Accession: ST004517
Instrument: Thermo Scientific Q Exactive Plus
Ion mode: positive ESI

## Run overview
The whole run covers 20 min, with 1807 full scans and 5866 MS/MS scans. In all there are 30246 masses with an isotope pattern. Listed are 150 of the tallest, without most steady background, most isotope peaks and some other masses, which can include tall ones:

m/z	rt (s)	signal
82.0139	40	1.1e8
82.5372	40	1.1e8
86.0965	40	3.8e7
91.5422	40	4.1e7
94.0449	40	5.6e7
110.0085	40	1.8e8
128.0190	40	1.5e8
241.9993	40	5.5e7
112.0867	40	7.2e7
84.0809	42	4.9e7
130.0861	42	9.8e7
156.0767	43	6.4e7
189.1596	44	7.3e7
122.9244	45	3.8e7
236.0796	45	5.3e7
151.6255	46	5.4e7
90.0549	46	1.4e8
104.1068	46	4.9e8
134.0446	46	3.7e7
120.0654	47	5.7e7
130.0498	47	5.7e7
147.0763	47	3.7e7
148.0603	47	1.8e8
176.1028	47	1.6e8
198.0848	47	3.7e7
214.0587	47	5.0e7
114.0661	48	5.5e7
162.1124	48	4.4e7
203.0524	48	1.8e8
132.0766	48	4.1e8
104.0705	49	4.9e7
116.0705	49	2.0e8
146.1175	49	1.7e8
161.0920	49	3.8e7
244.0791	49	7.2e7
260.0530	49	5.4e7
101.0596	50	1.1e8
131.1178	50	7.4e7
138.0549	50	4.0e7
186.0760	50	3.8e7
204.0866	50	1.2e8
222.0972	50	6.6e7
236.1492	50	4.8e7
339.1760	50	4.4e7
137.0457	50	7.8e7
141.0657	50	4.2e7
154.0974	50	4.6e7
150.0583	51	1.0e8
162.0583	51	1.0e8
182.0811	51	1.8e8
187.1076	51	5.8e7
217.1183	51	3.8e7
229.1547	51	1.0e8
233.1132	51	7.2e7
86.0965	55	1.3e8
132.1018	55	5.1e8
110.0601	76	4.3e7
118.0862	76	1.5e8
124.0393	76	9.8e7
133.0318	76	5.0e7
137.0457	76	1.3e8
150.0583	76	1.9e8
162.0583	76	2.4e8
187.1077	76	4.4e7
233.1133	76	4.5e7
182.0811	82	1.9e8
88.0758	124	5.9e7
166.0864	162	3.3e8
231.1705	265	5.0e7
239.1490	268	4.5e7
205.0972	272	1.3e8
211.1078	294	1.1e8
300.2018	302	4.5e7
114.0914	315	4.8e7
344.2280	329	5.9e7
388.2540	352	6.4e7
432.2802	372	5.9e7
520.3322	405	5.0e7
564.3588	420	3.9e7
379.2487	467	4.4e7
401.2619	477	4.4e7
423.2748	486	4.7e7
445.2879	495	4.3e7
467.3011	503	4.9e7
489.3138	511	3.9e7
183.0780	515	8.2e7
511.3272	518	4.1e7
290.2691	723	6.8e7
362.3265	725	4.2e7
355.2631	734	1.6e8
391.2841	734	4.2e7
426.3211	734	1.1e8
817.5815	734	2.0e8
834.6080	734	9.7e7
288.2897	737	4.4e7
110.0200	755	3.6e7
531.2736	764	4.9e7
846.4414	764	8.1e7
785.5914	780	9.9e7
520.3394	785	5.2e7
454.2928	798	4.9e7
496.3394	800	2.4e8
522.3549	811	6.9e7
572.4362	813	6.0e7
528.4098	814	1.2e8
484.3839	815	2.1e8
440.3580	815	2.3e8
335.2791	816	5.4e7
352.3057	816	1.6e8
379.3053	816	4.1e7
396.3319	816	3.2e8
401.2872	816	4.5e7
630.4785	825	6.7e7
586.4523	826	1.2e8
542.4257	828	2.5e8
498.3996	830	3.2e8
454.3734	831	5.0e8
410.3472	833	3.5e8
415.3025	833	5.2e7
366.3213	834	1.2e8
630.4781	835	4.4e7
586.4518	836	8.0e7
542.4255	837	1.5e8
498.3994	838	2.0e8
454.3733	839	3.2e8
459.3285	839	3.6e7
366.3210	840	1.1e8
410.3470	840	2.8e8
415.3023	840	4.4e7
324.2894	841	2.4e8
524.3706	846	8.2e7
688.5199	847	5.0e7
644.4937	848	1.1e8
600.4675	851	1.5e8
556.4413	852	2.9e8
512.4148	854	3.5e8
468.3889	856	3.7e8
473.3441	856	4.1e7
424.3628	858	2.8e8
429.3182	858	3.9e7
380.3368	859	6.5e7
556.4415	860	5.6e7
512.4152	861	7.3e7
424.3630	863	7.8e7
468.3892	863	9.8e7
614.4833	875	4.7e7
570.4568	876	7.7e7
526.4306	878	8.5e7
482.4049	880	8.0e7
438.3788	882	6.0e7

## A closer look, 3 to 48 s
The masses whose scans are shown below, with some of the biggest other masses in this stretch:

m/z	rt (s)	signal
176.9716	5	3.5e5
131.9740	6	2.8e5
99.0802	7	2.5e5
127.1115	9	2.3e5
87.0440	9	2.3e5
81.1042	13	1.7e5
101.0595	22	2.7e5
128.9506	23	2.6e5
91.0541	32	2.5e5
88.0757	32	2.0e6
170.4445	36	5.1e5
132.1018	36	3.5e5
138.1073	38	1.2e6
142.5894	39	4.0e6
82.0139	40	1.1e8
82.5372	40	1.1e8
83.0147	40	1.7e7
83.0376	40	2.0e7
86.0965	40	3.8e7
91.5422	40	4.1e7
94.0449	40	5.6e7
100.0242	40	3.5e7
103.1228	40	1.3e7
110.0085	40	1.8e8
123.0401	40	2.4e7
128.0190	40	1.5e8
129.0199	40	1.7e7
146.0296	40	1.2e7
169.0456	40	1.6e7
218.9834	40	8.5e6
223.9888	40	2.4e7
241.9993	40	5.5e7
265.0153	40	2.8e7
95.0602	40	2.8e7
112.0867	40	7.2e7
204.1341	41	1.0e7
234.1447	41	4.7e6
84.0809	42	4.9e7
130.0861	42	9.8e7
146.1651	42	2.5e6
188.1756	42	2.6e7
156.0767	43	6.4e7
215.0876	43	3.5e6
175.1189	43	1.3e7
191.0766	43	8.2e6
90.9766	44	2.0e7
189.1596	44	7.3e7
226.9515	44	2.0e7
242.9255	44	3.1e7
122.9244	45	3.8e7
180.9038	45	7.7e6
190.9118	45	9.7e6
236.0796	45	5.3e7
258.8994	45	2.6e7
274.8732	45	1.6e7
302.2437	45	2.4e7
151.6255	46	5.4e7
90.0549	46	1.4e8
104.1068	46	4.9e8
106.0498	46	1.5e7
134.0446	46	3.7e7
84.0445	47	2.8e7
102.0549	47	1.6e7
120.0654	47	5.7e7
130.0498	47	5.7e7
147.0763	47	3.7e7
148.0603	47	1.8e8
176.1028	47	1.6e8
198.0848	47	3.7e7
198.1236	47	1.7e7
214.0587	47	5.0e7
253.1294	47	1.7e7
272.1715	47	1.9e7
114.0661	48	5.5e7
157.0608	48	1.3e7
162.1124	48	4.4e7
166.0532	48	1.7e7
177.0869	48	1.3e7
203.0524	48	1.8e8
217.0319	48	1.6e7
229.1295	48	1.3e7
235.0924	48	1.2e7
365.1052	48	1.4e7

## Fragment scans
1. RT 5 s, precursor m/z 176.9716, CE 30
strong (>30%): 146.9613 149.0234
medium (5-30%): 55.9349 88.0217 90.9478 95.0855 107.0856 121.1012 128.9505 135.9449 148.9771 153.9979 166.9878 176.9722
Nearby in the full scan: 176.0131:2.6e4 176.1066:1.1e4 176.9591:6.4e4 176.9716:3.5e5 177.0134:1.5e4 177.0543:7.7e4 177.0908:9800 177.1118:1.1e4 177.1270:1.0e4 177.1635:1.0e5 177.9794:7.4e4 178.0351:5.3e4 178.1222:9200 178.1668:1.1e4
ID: Likely inorganic or metal-containing ion. Confidence 0.80.

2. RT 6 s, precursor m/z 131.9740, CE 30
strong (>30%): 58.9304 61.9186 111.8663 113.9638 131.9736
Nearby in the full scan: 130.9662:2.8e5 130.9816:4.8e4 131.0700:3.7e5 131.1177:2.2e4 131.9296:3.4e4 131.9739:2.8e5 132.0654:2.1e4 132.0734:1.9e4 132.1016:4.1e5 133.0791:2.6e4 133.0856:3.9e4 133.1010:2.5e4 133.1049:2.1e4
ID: Likely inorganic or metal-containing ion. Confidence 0.65. The spectrum may be mixed.

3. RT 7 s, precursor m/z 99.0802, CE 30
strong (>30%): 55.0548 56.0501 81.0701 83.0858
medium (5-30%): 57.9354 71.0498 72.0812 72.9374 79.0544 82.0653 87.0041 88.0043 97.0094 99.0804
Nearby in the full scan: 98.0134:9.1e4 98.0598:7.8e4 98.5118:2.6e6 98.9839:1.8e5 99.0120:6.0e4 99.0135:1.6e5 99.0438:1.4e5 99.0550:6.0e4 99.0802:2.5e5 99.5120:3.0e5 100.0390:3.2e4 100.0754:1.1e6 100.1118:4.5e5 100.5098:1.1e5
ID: C6H11O+; most likely C6H10O as [M+H]+. No structure assigned. The spectrum may be mixed.

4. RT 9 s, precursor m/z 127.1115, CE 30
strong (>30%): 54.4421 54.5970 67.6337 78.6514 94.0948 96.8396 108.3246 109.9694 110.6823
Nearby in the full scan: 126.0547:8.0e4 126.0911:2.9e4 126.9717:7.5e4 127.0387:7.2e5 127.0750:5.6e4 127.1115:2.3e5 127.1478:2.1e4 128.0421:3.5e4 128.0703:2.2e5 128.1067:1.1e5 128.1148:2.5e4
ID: Ion formula probably C8H15O+. This scan alone may not settle the call. Much of the strong signal is not assigned to this ion. The spectrum may be mixed.

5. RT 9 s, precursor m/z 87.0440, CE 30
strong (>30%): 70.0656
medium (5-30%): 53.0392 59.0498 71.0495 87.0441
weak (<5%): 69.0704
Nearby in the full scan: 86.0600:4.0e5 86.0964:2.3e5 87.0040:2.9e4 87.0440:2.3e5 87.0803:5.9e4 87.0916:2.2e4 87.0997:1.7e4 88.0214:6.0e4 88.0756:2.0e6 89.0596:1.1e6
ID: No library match. Formula: undetermined. Low-mass fragments fit 71.0495 C4H7O+, 59.0498 C3H7O+.

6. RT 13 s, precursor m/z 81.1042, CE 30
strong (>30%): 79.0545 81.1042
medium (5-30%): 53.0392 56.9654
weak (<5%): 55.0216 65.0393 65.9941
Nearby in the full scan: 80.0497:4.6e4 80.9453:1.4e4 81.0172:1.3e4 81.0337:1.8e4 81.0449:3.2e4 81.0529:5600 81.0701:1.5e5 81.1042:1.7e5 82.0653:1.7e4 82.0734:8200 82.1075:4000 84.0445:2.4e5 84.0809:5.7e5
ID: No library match. Formula: undetermined. The spectrum may be mixed.

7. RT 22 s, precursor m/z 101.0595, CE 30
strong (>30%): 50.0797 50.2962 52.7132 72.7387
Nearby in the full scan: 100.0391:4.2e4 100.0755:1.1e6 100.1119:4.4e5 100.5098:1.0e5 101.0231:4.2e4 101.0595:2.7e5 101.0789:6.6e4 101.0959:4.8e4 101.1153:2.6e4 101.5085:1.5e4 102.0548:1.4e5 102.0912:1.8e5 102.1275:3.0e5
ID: Ion formula probably C5H9O2+. This scan alone may not settle the call. Much of the strong signal is not assigned to this ion. The spectrum may be mixed.

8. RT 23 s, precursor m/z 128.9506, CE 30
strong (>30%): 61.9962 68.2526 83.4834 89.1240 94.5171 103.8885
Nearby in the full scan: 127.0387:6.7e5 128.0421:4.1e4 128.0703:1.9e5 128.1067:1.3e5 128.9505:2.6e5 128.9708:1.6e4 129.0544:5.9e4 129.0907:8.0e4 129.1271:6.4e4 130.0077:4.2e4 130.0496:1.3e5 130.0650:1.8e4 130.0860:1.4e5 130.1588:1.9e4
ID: Ion formula probably C2H3Cl2O2+. Much of the strong signal is not assigned to this ion. The spectrum may be mixed.

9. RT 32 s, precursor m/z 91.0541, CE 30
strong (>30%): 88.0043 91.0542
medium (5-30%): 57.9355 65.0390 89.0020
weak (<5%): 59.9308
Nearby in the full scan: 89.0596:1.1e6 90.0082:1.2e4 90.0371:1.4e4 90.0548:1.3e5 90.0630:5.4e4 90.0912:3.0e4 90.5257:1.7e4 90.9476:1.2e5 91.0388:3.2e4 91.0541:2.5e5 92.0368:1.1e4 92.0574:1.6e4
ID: Ion formula probably C7H7+.

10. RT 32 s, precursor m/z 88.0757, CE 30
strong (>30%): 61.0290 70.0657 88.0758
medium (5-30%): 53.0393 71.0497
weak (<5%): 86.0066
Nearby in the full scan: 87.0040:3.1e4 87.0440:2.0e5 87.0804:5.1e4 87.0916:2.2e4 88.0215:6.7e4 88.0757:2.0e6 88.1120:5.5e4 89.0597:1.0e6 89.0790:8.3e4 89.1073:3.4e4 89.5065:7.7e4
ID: C4H10NO+; most likely C4H9NO as [M+H]+. No structure assigned. This scan alone may not settle the call. Confidence 0.84.
Annotated peaks: 88.0758: precursor | 71.0497: C4H7O+ | 70.0657: C4H8N+ | 53.0393: C4H5+

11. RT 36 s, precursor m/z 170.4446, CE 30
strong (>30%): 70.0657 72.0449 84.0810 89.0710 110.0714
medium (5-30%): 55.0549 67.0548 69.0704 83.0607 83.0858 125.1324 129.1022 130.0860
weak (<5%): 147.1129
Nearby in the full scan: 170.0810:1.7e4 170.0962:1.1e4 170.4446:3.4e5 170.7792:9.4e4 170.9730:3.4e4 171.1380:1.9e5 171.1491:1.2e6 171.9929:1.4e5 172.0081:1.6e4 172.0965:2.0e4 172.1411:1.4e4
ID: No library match. Formula: undetermined. The spectrum may be mixed.

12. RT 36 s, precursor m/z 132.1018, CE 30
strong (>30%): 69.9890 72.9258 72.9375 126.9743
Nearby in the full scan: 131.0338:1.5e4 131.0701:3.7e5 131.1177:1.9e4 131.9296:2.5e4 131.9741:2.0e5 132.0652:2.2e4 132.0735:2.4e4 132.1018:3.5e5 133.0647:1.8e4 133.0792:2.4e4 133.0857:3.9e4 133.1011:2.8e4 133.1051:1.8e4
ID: Ion formula probably C6H14NO2+. Much of the strong signal is not assigned to this ion.

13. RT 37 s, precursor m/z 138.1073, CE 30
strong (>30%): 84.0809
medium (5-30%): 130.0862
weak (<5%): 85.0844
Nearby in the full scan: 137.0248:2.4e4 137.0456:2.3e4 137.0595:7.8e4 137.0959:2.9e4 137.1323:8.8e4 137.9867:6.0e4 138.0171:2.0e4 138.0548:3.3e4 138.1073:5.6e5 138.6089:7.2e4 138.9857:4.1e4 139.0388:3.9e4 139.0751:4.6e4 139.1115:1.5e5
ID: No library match. Formula: undetermined.

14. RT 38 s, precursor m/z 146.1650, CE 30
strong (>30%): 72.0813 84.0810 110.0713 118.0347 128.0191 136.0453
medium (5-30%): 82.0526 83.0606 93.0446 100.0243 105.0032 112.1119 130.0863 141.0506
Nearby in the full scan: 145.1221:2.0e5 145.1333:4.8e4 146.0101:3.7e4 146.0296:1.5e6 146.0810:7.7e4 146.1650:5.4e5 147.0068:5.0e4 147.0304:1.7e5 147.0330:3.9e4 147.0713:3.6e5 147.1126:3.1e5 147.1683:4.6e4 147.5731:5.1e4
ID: [M+H]+ of C7H19N3; best candidate, uncertain: spermidine, NCCCCNCCCN. Much of the strong signal is not assigned to this ion. The spectrum may be mixed.

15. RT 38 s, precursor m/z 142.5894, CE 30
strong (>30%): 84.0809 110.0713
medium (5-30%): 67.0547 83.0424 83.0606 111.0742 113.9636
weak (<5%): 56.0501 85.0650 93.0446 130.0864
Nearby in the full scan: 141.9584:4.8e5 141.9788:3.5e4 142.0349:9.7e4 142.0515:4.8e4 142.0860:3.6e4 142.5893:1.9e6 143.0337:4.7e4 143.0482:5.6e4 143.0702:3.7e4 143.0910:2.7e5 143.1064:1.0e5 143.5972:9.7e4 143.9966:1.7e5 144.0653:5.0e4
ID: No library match. Formula: undetermined.

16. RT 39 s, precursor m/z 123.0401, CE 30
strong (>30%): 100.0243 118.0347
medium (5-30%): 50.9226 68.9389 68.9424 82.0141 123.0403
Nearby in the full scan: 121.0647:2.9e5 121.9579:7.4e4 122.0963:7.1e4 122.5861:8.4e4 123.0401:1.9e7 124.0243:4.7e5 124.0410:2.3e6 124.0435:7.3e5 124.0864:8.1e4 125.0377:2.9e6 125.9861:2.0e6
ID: Reads as magnesium adduct ion (MgC4H7N2O+). Confidence 0.89.

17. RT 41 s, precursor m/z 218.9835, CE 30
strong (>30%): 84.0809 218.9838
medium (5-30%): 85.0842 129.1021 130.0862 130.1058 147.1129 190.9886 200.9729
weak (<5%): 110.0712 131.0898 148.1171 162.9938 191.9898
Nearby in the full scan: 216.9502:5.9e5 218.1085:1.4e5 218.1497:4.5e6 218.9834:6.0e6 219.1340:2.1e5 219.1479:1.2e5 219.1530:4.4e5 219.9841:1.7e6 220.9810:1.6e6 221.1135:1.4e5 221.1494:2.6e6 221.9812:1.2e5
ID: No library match. Formula: undetermined. Neutral losses: H2O to 200.9729, CO to 190.9886.

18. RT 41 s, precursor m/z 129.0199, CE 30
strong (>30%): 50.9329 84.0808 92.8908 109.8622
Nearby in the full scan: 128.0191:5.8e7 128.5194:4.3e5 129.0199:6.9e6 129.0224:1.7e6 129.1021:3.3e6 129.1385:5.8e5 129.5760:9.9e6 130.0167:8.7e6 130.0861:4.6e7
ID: Likely inorganic or metal-containing ion. Confidence 0.65. The spectrum may be mixed.

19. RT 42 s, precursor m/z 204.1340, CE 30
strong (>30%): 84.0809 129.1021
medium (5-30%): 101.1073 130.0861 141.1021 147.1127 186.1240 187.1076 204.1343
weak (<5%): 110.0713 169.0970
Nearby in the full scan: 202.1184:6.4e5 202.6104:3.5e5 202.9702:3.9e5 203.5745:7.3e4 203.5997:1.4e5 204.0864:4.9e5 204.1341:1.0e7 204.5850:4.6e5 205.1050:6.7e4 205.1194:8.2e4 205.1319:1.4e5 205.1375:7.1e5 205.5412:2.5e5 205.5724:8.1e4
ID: Tentatively GK dipeptide, NCCCCC(NC(=O)CN)C(=O)O or a related isomer (C8H17N3O3, [M+H]+). Confidence 0.51. Likely class: Carboxylic acids and derivatives.
Annotated peaks: 204.1343: precursor | 187.1076: C8H15N2O3+ | 186.1240: C8H16N3O2+ | 147.1127: C6H15N2O2+ | 141.1021: C7H13N2O+ | 130.0861: C6H12NO2+ | 129.1021: C6H13N2O+ | 110.0713: C5H8N3+ | 101.1073: C5H13N2+ | 84.0809: C5H10N+

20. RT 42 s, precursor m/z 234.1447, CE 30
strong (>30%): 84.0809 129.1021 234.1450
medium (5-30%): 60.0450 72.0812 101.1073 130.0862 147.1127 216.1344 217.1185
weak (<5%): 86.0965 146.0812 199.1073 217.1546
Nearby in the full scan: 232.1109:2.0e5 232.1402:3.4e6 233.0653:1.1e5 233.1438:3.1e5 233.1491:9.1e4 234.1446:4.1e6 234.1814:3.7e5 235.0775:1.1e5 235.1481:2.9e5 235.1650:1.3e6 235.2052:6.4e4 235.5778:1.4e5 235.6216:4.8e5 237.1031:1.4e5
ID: [M+H]+ of C9H19N3O4; probably Seryl-lysine, NCCCCC(NC(=O)C(N)CO)C(=O)O or a near isomer. Confidence 0.78. Likely class: Carboxylic acids and derivatives.
Annotated peaks: 234.1450: precursor | 217.1185: C9H17N2O4+ | 216.1344: C9H18N3O3+ | 199.1073: C9H15N2O3+ | 147.1127: C6H15N2O2+ | 146.0812: C6H12NO3+ | 130.0862: C6H12NO2+ | 129.1021: C6H13N2O+ | 101.1073: C5H13N2+ | 84.0809: C5H10N+ | 72.0812: C4H10N+ | 60.0450: C2H6NO+

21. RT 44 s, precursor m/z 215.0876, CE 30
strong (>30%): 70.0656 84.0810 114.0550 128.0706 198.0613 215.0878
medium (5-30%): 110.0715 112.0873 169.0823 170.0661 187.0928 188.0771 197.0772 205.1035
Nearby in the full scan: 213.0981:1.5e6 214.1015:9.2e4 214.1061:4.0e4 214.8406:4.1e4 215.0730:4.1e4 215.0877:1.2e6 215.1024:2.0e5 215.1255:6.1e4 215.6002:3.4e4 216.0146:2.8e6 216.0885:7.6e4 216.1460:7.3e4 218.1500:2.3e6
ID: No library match. Formula: undetermined. Neutral losses: NH3 to 198.0613, H2O to 197.0772, HCN to 188.0771, CO to 187.0928.

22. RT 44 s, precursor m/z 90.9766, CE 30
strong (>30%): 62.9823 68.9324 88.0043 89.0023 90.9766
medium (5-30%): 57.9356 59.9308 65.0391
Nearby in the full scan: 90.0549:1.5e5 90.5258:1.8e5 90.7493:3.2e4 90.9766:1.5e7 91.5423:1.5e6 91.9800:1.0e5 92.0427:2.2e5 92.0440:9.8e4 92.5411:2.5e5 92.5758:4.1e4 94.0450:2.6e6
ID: Likely salt cluster ion. This scan alone may not settle the call. Confidence 0.78.

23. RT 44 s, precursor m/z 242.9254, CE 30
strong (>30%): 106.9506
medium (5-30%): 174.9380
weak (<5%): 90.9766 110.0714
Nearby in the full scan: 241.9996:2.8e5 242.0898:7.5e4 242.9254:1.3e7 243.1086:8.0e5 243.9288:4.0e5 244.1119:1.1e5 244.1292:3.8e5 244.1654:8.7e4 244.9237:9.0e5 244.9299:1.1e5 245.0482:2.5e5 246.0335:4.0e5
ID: Reads as salt cluster ion (C3H3O6Na3K+). Confidence 0.97.

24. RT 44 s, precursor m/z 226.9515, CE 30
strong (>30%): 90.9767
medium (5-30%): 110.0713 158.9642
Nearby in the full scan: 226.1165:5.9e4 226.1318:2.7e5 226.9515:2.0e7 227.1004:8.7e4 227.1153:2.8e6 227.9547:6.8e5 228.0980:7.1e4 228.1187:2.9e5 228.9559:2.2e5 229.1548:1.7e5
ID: Likely salt cluster ion. Confidence 0.97.

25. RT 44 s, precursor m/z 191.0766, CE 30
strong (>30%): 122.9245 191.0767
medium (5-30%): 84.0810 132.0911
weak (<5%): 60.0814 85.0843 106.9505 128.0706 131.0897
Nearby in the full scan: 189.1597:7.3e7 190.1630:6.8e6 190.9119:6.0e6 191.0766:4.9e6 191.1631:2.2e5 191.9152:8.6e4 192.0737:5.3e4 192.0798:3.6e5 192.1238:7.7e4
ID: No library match. Formula: undetermined. The spectrum may be mixed.

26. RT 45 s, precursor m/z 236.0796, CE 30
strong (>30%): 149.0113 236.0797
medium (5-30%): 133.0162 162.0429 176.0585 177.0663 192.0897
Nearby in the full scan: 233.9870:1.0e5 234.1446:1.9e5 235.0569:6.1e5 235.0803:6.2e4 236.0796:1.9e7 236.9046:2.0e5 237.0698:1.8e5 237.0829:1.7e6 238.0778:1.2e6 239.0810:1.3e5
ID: [M+K]+ of C9H15N3O2; best candidate, uncertain: Hercynine, C[N+](C)(C)C(Cc1cnc[nH]1)C(=O)[O-]. Confidence 0.65. Likely class: Carboxylic acids and derivatives. This ion alone may not settle the call.
Annotated peaks: 236.0797: precursor | 192.0897: C8H15KN3+ | 176.0585: C7H11KN3+ | 162.0429: C6H9KN3+ | 149.0113: C5H6KN2O+ | 133.0162: C5H6KN2+

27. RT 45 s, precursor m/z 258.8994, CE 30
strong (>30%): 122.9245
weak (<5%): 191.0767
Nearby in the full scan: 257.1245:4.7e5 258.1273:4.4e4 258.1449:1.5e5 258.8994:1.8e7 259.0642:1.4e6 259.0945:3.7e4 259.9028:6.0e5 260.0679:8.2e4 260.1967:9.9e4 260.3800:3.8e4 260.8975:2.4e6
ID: Reads as salt cluster ion (C3H3O6Na2K2+). Confidence 0.97.

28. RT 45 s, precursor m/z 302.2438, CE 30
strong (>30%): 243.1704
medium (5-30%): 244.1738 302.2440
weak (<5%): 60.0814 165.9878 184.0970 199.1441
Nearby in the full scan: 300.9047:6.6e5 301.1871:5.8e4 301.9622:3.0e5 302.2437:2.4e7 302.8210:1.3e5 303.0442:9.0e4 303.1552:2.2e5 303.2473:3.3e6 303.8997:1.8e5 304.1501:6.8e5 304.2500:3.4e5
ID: Ion formula probably C15H32N3O3+. Confidence 0.64.
Annotated peaks: 302.2440: precursor | 243.1704: C12H23N2O3+

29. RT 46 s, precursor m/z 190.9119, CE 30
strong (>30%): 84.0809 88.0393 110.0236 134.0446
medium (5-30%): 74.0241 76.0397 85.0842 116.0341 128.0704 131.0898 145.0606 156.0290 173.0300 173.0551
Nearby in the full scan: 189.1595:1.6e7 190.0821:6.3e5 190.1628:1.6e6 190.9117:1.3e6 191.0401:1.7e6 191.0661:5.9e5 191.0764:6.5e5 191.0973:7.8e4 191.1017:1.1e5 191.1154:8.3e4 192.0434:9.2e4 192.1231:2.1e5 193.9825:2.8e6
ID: Reads as salt cluster ion (C2H2O4NaK2+). This scan alone may not settle the call. Confidence 0.95. The spectrum may be mixed.

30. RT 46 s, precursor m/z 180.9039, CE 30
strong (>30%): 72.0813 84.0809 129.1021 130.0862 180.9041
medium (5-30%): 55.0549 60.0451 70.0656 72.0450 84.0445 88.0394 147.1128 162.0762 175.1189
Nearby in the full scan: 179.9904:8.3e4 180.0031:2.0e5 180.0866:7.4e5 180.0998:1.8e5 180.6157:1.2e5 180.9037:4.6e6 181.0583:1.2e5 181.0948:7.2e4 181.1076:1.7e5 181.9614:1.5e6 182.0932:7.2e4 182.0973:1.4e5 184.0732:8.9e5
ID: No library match. Formula: undetermined.

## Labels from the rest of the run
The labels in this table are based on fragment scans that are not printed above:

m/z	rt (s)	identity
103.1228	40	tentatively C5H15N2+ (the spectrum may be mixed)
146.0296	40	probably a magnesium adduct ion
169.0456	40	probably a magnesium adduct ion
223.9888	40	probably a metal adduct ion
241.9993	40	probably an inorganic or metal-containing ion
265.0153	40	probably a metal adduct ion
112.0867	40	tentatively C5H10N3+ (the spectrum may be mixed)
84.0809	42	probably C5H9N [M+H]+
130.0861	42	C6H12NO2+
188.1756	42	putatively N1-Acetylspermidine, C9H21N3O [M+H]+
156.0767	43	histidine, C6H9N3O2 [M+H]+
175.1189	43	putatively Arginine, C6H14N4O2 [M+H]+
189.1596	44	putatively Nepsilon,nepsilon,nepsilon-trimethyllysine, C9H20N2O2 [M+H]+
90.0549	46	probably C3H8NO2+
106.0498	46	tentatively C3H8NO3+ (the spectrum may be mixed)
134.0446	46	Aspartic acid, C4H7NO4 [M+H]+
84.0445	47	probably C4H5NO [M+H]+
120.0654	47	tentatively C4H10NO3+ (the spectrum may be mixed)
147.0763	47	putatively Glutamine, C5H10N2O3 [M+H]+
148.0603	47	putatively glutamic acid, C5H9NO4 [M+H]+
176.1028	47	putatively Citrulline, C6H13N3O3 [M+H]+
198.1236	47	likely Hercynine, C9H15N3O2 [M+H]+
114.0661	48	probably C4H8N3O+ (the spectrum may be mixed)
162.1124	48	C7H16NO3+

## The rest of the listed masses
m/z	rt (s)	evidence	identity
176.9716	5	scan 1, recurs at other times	probably an inorganic or metal-containing ion (perhaps background, or a peak's tail)
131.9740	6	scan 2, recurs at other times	probably an inorganic or metal-containing ion (perhaps background, or a peak's tail)
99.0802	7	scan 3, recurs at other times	probably C6H10O [M+H]+ (the spectrum may be mixed) (perhaps background, or a peak's tail)
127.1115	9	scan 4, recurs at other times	tentatively C8H15O+ (the spectrum may be mixed) (perhaps background, or a peak's tail)
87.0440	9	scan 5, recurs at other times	unknown (perhaps background, or a peak's tail)
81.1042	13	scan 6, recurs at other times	unknown (perhaps background, or a peak's tail)
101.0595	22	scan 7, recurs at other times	tentatively C5H9O2+ (the spectrum may be mixed) (perhaps background, or a peak's tail)
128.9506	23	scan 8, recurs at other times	tentatively C2H3Cl2O2+ (the spectrum may be mixed) (perhaps background, or a peak's tail)
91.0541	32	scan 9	tentatively C7H7+
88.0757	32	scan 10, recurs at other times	probably C4H9NO [M+H]+ (perhaps background, or a peak's tail)
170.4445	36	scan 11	unknown
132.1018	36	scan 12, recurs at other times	tentatively C6H14NO2+ (the spectrum may be mixed) (perhaps background, or a peak's tail)
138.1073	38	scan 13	unknown
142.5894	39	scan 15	unknown
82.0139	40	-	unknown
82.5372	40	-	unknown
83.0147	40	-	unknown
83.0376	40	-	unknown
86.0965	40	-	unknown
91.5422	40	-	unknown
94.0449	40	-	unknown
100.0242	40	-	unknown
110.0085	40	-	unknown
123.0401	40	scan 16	probably a magnesium adduct ion
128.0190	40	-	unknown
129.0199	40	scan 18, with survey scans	probably an isotope peak of 128.0190
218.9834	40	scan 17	unknown
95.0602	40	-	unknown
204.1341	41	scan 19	tentatively GK dipeptide or an isomer, C8H17N3O3 [M+H]+
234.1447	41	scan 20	likely Seryl-lysine or an isomer, C9H19N3O4 [M+H]+
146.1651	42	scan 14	tentatively spermidine, C7H19N3 [M+H]+ (the spectrum may be mixed)
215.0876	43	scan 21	unknown
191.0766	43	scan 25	unknown
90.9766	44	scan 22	probably a salt cluster ion
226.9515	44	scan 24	probably a salt cluster ion
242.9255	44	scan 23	probably a salt cluster ion
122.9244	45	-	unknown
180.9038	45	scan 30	unknown
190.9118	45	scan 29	probably a salt cluster ion
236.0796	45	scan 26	tentatively Hercynine, C9H15N3O2 [M+K]+
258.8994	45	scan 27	probably a salt cluster ion
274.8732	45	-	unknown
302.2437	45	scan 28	tentatively C15H32N3O3+
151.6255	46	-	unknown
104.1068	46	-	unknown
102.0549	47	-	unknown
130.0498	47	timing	probably [M+H-NH3]+ of the molecule that gives 147.0763 (putatively Glutamine)
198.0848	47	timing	probably [M+Na]+ of the molecule that gives 176.1028 (putatively Citrulline)
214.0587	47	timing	probably [M+K]+ of the molecule that gives 176.1028 (putatively Citrulline)
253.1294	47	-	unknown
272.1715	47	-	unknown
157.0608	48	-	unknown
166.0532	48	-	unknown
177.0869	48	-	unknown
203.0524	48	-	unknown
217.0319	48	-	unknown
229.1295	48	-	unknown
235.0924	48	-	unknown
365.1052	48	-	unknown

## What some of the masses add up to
- At 47 s, 3 masses probably come from one molecule, putatively Citrulline (C6H13N3O3): 176.1028 [M+H]+, 198.0848 [M+Na]+ and 214.0587 [M+K]+.
- At 47 s, 2 masses probably come from one molecule, putatively Glutamine (C5H10N2O3): 147.0763 [M+H]+ and 130.0498 [M+H-NH3]+.